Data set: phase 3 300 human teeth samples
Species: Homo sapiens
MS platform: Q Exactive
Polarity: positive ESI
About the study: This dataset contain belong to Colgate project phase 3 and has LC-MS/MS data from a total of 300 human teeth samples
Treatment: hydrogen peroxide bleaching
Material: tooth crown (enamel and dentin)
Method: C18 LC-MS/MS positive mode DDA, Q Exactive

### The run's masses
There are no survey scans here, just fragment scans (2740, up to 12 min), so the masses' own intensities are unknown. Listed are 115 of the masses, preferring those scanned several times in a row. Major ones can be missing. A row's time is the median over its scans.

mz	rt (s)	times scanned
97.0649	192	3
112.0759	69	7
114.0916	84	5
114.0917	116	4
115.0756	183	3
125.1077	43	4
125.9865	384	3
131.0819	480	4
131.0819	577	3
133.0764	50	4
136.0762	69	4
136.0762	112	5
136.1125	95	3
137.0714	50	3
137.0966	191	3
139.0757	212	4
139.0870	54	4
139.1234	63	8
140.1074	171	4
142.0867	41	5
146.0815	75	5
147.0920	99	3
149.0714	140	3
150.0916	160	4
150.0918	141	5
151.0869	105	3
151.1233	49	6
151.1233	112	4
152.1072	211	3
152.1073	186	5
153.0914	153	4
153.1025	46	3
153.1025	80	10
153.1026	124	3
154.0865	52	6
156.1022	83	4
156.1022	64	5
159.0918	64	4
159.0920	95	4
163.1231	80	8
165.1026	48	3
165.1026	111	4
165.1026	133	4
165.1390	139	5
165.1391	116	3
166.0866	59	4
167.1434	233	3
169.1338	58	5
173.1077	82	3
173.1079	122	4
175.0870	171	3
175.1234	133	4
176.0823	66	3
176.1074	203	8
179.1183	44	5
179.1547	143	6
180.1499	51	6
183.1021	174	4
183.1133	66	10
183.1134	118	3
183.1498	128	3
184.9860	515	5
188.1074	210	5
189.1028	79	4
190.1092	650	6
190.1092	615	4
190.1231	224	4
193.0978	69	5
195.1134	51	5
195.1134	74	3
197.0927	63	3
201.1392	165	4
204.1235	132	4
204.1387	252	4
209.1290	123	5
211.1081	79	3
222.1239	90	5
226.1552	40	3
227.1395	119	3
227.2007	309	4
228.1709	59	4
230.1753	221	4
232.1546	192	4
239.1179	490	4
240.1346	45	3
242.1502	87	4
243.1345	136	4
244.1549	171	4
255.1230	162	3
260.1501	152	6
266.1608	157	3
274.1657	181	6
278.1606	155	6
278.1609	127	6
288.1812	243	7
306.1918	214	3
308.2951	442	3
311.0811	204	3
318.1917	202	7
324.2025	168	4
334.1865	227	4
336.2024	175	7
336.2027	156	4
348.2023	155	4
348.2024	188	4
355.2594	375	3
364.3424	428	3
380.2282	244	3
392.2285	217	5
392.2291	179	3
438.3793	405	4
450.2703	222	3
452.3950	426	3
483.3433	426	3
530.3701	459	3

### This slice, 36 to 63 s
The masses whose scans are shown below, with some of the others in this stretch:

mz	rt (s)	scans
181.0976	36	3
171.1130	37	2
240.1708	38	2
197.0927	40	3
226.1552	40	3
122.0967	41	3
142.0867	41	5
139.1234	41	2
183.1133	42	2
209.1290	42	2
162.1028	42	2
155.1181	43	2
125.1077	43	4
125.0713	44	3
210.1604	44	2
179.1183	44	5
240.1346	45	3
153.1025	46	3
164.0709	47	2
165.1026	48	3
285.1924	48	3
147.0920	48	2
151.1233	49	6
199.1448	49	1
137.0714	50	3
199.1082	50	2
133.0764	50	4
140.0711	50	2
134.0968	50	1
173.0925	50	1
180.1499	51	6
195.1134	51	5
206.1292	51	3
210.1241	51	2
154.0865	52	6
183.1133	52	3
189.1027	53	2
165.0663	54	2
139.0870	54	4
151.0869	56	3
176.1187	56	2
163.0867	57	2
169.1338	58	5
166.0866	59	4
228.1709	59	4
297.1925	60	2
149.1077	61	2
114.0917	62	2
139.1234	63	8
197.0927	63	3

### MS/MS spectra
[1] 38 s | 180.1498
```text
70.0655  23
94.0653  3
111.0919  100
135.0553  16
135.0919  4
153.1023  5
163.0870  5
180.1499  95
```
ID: The ion is C10H18N3+.
Fragment ions: 180.1499: precursor; 111.0919: C6H11N2+ loss of C4H7N; 70.0655: C4H8N+

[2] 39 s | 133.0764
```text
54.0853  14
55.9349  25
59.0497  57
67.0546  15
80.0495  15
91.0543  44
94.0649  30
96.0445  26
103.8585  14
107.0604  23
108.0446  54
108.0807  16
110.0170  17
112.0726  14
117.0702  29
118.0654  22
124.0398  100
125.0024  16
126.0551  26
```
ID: Ion formula probably C8H9N2+. This scan alone may not settle the call. Much of the strong signal is not assigned to this ion.

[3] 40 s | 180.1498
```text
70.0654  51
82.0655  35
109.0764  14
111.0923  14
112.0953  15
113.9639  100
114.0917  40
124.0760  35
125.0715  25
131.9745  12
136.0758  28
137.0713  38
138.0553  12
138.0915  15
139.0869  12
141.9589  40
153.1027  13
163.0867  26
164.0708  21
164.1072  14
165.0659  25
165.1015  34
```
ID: The ion is C10H18N3+. This scan alone may not settle the call. Much of the strong signal is not assigned to this ion.

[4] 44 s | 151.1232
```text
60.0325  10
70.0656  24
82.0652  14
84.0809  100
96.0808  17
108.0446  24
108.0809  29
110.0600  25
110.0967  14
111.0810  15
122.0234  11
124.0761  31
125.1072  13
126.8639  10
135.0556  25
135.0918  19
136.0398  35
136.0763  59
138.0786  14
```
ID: The ion is C9H15N2+. This scan alone may not settle the call. Much of the strong signal is not assigned to this ion.

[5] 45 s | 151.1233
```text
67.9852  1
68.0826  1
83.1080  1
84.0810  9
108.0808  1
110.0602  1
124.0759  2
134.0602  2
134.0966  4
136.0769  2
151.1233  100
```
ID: The ion is C9H15N2+.
Candidates for C9H15N2 [M]+, with the chance of each: trimethyl(pyridin-2-ylmethyl)azanium, C[N+](C)(C)Cc1ccccn1, p=0.14; other, p=0.86
Fragment ions: 151.1233: precursor; 134.0966: C9H12N+ loss of NH3; 108.0808: C7H10N+ loss of C2H5N; 84.0810: C5H10N+ loss of C4H5N

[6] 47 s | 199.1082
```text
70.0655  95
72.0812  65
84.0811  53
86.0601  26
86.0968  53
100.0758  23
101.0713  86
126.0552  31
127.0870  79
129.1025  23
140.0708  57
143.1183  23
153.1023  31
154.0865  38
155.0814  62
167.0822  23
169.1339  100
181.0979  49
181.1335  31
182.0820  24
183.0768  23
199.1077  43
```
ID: Likely formula C9H14N2O3 ([M+H]+, ion C9H15N2O3+).
Fragment ions: 199.1077: precursor; 183.0768: C8H11N2O3+ loss of CH4; 182.0820: C9H12NO3+ loss of NH3; 181.0979: C9H13N2O2+ loss of H2O; 167.0822: C8H11N2O2+ loss of CH4O; 155.0814: C7H11N2O2+ loss of C2H4O; 154.0865: C8H12NO2+ loss of CH3NO; 153.1023: C8H13N2O+ loss of CH2O2; 143.1183: C7H15N2O+ loss of C2O2; 140.0708: C7H10NO2+ loss of C2H5NO; 129.1025: C6H13N2O+ loss of C3H2O2; 127.0870: C6H11N2O+ loss of C3H4O2; 126.0552: C6H8NO2+ loss of C3H7NO; 101.0713: C4H9N2O+ loss of C5H6O2; 100.0758: C5H10NO+ loss of C4H5NO2; 86.0968: C5H12N+; 86.0601: C4H8NO+; 84.0811: C5H10N+; 72.0812: C4H10N+; 70.0655: C4H8N+

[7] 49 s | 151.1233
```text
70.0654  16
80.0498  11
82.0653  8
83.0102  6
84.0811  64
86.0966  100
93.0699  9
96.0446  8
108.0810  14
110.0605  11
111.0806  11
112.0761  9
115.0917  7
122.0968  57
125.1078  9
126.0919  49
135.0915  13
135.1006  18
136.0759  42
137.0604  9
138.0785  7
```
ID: The ion is C9H15N2+.
Fragment ions: 135.0915: C8H11N2+ loss of CH4; 125.1078: C7H13N2+ loss of C2H2; 122.0968: C8H12N+ loss of CH3N; 108.0810: C7H10N+ loss of C2H5N; 93.0699: C7H9+ loss of C2H6N2; 86.0966: C5H12N+ loss of C4H3N; 84.0811: C5H10N+ loss of C4H5N; 82.0653: C5H8N+ loss of C4H7N; 80.0498: C5H6N+ loss of C4H9N; 70.0654: C4H8N+ loss of C5H7N

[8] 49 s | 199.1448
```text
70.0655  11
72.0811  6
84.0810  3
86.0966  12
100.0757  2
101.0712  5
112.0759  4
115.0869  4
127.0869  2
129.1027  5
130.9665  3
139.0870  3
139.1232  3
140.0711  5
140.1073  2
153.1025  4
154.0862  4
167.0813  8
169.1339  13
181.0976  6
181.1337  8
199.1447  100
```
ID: Likely formula C10H18N2O2 ([M+H]+, ion C10H19N2O2+).
Fragment ions: 199.1447: precursor; 181.1337: C10H17N2O+ loss of H2O; 169.1339: C9H17N2O+ loss of CH2O; 154.0862: C8H12NO2+ loss of C2H7N; 153.1025: C8H13N2O+ loss of C2H6O; 140.1073: C8H14NO+ loss of C2H5NO; 140.0711: C7H10NO2+ loss of C3H9N; 139.1232: C8H15N2+ loss of C2H4O2; 139.0870: C7H11N2O+ loss of C3H8O; 129.1027: C6H13N2O+ loss of C4H6O; 127.0869: C6H11N2O+ loss of C4H8O; 115.0869: C5H11N2O+ loss of C5H8O; 112.0759: C6H10NO+ loss of C4H9NO; 101.0712: C4H9N2O+ loss of C6H10O; 100.0757: C5H10NO+ loss of C5H9NO; 86.0966: C5H12N+; 84.0810: C5H10N+; 72.0811: C4H10N+; 70.0655: C4H8N+

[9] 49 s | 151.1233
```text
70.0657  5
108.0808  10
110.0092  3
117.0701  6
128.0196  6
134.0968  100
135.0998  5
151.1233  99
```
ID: The ion is C9H15N2+.
Fragment ions: 151.1233: precursor; 134.0968: C9H12N+ loss of NH3; 108.0808: C7H10N+ loss of C2H5N; 70.0657: C4H8N+ loss of C5H7N

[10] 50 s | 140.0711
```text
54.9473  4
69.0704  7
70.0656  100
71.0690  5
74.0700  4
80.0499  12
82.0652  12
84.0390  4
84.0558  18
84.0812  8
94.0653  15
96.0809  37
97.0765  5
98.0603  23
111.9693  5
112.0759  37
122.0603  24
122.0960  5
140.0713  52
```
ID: The ion is C7H10NO2+.
Fragment ions: 140.0713: precursor; 122.0603: C7H8NO+ loss of H2O; 112.0759: C6H10NO+ loss of CO; 98.0603: C5H8NO+ loss of C2H2O; 96.0809: C6H10N+ loss of CO2; 94.0653: C6H8N+ loss of CH2O2; 84.0812: C5H10N+ loss of C2O2; 82.0652: C5H8N+ loss of C2H2O2; 80.0499: C5H6N+ loss of C2H4O2; 70.0656: C4H8N+ loss of C3H2O2; 69.0704: C5H9+ loss of C2HNO2

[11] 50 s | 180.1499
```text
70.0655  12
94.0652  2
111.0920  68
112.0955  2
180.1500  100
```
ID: The ion is C10H18N3+.
Fragment ions: 180.1500: precursor; 111.0920: C6H11N2+ loss of C4H7N; 70.0655: C4H8N+

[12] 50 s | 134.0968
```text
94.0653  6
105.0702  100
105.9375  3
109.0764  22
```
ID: The ion is C9H12N+. Possibly formed in the source.
Fragment ions: 105.0702: C8H9+ loss of CH3N; 94.0653: C6H8N+ loss of C3H4

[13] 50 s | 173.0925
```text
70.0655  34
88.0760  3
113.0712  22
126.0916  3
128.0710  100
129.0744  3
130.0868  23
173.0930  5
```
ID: Likely formula C7H12N2O3 ([M+H]+, ion C7H13N2O3+). Class: Carboxylic acids and derivatives.
Candidates for C7H12N2O3 [M+H]+, with the chance of each: methyl (2S)-1-carbamoylpyrrolidine-2-carboxylate, COC(=O)C1CCCN1C(N)=O, p=0.37; other, p=0.63
Fragment ions: 173.0930: precursor; 130.0868: C6H12NO2+ loss of HNCO; 128.0710: C6H10NO2+ loss of CH3NO; 113.0712: C5H9N2O+ loss of C2H4O2; 70.0655: C4H8N+

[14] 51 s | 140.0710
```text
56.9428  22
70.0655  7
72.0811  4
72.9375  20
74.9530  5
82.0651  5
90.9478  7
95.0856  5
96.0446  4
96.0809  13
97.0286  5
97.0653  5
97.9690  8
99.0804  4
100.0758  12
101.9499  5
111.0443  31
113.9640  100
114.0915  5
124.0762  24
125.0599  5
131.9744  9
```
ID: Ion formula probably C7H10NO2+. This ion alone may not settle the call. Much of the strong signal is not assigned to this ion.

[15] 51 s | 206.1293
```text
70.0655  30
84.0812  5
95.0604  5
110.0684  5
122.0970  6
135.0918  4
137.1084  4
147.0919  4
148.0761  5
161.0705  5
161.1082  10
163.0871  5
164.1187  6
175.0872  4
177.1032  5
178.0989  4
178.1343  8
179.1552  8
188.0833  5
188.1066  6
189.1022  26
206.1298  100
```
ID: Ion formula probably C11H16N3O+.
Fragment ions: 206.1298: precursor; 189.1022: C11H13N2O+ loss of NH3; 178.1343: C10H16N3+ loss of CO; 178.0989: C9H12N3O+ loss of C2H4; 177.1032: C10H13N2O+ loss of CH3N; 175.0872: C10H11N2O+ loss of CH5N; 164.1187: C9H14N3+ loss of C2H2O; 163.0871: C9H11N2O+ loss of C2H5N; 161.1082: C10H13N2+ loss of CH3NO; 161.0705: C9H9N2O+ loss of C2H7N; 148.0761: C9H10NO+ loss of C2H6N2; 147.0919: C9H11N2+ loss of C2H5NO; 137.1084: C8H13N2+ loss of C3H3NO; 135.0918: C8H11N2+ loss of C3H5NO; 122.0970: C8H12N+ loss of C3H4N2O; 95.0604: C5H7N2+; 84.0812: C5H10N+; 70.0655: C4H8N+

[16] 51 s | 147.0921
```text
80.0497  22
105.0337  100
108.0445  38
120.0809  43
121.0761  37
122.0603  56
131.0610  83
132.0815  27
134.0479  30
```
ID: Ion formula probably C9H11N2+. Much of the strong signal is not assigned to this ion.

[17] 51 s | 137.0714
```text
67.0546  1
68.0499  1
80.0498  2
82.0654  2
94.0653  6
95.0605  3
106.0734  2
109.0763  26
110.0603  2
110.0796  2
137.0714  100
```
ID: The ion is C7H9N2O+.
Fragment ions: 137.0714: precursor; 110.0603: C6H8NO+ loss of HCN; 109.0763: C6H9N2+ loss of CO; 95.0605: C5H7N2+ loss of C2H2O; 94.0653: C6H8N+ loss of HNCO; 82.0654: C5H8N+ loss of C2HNO; 80.0498: C5H6N+ loss of C2H3NO; 68.0499: C4H6N+ loss of C3H3NO

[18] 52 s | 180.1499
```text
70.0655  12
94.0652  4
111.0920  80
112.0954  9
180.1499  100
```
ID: The ion is C10H18N3+.
Fragment ions: 180.1499: precursor; 111.0920: C6H11N2+ loss of C4H7N; 94.0652: C6H8N+ loss of C4H10N2; 70.0655: C4H8N+

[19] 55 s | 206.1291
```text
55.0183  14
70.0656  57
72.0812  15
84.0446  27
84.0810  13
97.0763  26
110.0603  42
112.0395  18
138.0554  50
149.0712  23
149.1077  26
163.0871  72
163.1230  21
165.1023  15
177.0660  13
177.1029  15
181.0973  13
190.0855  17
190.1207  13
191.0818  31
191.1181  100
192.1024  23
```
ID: Ion formula probably C11H16N3O+. This scan alone may not settle the call.
Fragment ions: 177.1029: C10H13N2O+ loss of CH3N; 165.1023: C9H13N2O+ loss of C2H3N; 163.1230: C10H15N2+ loss of HNCO; 163.0871: C9H11N2O+ loss of C2H5N; 149.1077: C9H13N2+ loss of C2H3NO; 149.0712: C8H9N2O+ loss of C3H7N; 110.0603: C6H8NO+ loss of C5H8N2; 97.0763: C5H9N2+; 84.0810: C5H10N+; 84.0446: C4H6NO+; 72.0812: C4H10N+; 70.0656: C4H8N+; 55.0183: C3H3O+

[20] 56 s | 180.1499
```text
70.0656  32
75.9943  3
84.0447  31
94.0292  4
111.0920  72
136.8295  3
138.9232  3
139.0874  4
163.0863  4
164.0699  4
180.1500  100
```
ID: The ion is C10H18N3+.
Fragment ions: 180.1500: precursor; 111.0920: C6H11N2+ loss of C4H7N; 70.0656: C4H8N+

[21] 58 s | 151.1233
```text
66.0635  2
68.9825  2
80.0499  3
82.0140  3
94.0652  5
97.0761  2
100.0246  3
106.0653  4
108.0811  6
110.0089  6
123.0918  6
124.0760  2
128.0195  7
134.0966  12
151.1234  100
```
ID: The ion is C9H15N2+.
Fragment ions: 151.1234: precursor; 134.0966: C9H12N+ loss of NH3; 123.0918: C7H11N2+ loss of C2H4; 108.0811: C7H10N+ loss of C2H5N; 106.0653: C7H8N+ loss of C2H7N; 97.0761: C5H9N2+ loss of C4H6; 94.0652: C6H8N+ loss of C3H7N; 80.0499: C5H6N+ loss of C4H9N

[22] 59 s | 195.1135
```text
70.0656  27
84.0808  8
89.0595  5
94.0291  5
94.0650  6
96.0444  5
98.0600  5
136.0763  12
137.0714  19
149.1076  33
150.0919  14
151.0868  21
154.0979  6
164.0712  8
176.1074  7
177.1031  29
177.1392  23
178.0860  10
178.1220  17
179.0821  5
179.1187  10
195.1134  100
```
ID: The ion is C10H15N2O2+.
Fragment ions: 195.1134: precursor; 179.0821: C9H11N2O2+ loss of CH4; 178.0860: C10H12NO2+ loss of NH3; 177.1031: C10H13N2O+ loss of H2O; 164.0712: C9H10NO2+ loss of CH5N; 151.0868: C8H11N2O+ loss of C2H4O; 150.0919: C9H12NO+ loss of CH3NO; 149.1076: C9H13N2+ loss of CH2O2; 137.0714: C7H9N2O+ loss of C3H6O; 136.0763: C8H10NO+ loss of C2H5NO; 98.0600: C5H8NO+ loss of C5H7NO; 96.0444: C5H6NO+ loss of C5H9NO; 94.0650: C6H8N+; 94.0291: C5H4NO+; 84.0808: C5H10N+; 70.0656: C4H8N+

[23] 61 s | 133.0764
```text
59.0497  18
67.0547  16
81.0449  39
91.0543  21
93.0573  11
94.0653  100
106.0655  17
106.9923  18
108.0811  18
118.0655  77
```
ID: Ion formula probably C8H9N2+.
Fragment ions: 106.0655: C7H8N+ loss of HCN; 94.0653: C6H8N+ loss of C2HN; 93.0573: C6H7N+•; 91.0543: C7H7+ loss of CH2N2; 81.0449: C4H5N2+ loss of C4H4; 67.0547: C5H7+ loss of C3H2N2

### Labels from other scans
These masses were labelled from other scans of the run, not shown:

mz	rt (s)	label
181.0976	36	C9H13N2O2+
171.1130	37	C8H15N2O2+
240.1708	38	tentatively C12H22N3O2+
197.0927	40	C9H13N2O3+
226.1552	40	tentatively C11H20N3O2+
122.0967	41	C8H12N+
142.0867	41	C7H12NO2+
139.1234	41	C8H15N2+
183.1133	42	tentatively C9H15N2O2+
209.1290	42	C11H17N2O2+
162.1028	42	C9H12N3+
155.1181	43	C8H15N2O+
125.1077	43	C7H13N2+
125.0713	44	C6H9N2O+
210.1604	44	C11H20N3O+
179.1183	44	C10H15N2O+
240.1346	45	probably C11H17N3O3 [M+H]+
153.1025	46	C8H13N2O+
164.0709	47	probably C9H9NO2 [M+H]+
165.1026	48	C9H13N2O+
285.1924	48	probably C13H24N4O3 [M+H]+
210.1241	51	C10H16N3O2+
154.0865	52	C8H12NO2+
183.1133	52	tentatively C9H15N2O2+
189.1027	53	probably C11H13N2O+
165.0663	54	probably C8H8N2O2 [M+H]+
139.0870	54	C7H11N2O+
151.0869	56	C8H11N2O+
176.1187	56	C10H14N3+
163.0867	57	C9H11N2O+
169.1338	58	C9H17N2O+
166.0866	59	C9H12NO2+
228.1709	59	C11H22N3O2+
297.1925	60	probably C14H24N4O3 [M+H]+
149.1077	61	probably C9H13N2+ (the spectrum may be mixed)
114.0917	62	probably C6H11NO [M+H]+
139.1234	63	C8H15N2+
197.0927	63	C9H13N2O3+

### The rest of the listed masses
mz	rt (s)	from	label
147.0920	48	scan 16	tentatively C9H11N2+ (the spectrum may be mixed)
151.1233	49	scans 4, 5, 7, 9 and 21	probably C9H15N2+ (the spectrum may be mixed)
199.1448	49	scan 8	probably C10H18N2O2 [M+H]+
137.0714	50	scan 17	C7H9N2O+
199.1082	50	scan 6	probably C9H14N2O3 [M+H]+
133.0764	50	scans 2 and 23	tentatively C8H9N2+ (the spectrum may be mixed)
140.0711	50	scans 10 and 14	C7H10NO2+
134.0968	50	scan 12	C9H12N+
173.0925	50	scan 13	probably C7H12N2O3 [M+H]+
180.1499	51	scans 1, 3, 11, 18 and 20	C10H18N3+
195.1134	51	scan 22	C10H15N2O2+
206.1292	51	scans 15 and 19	tentatively C11H16N3O+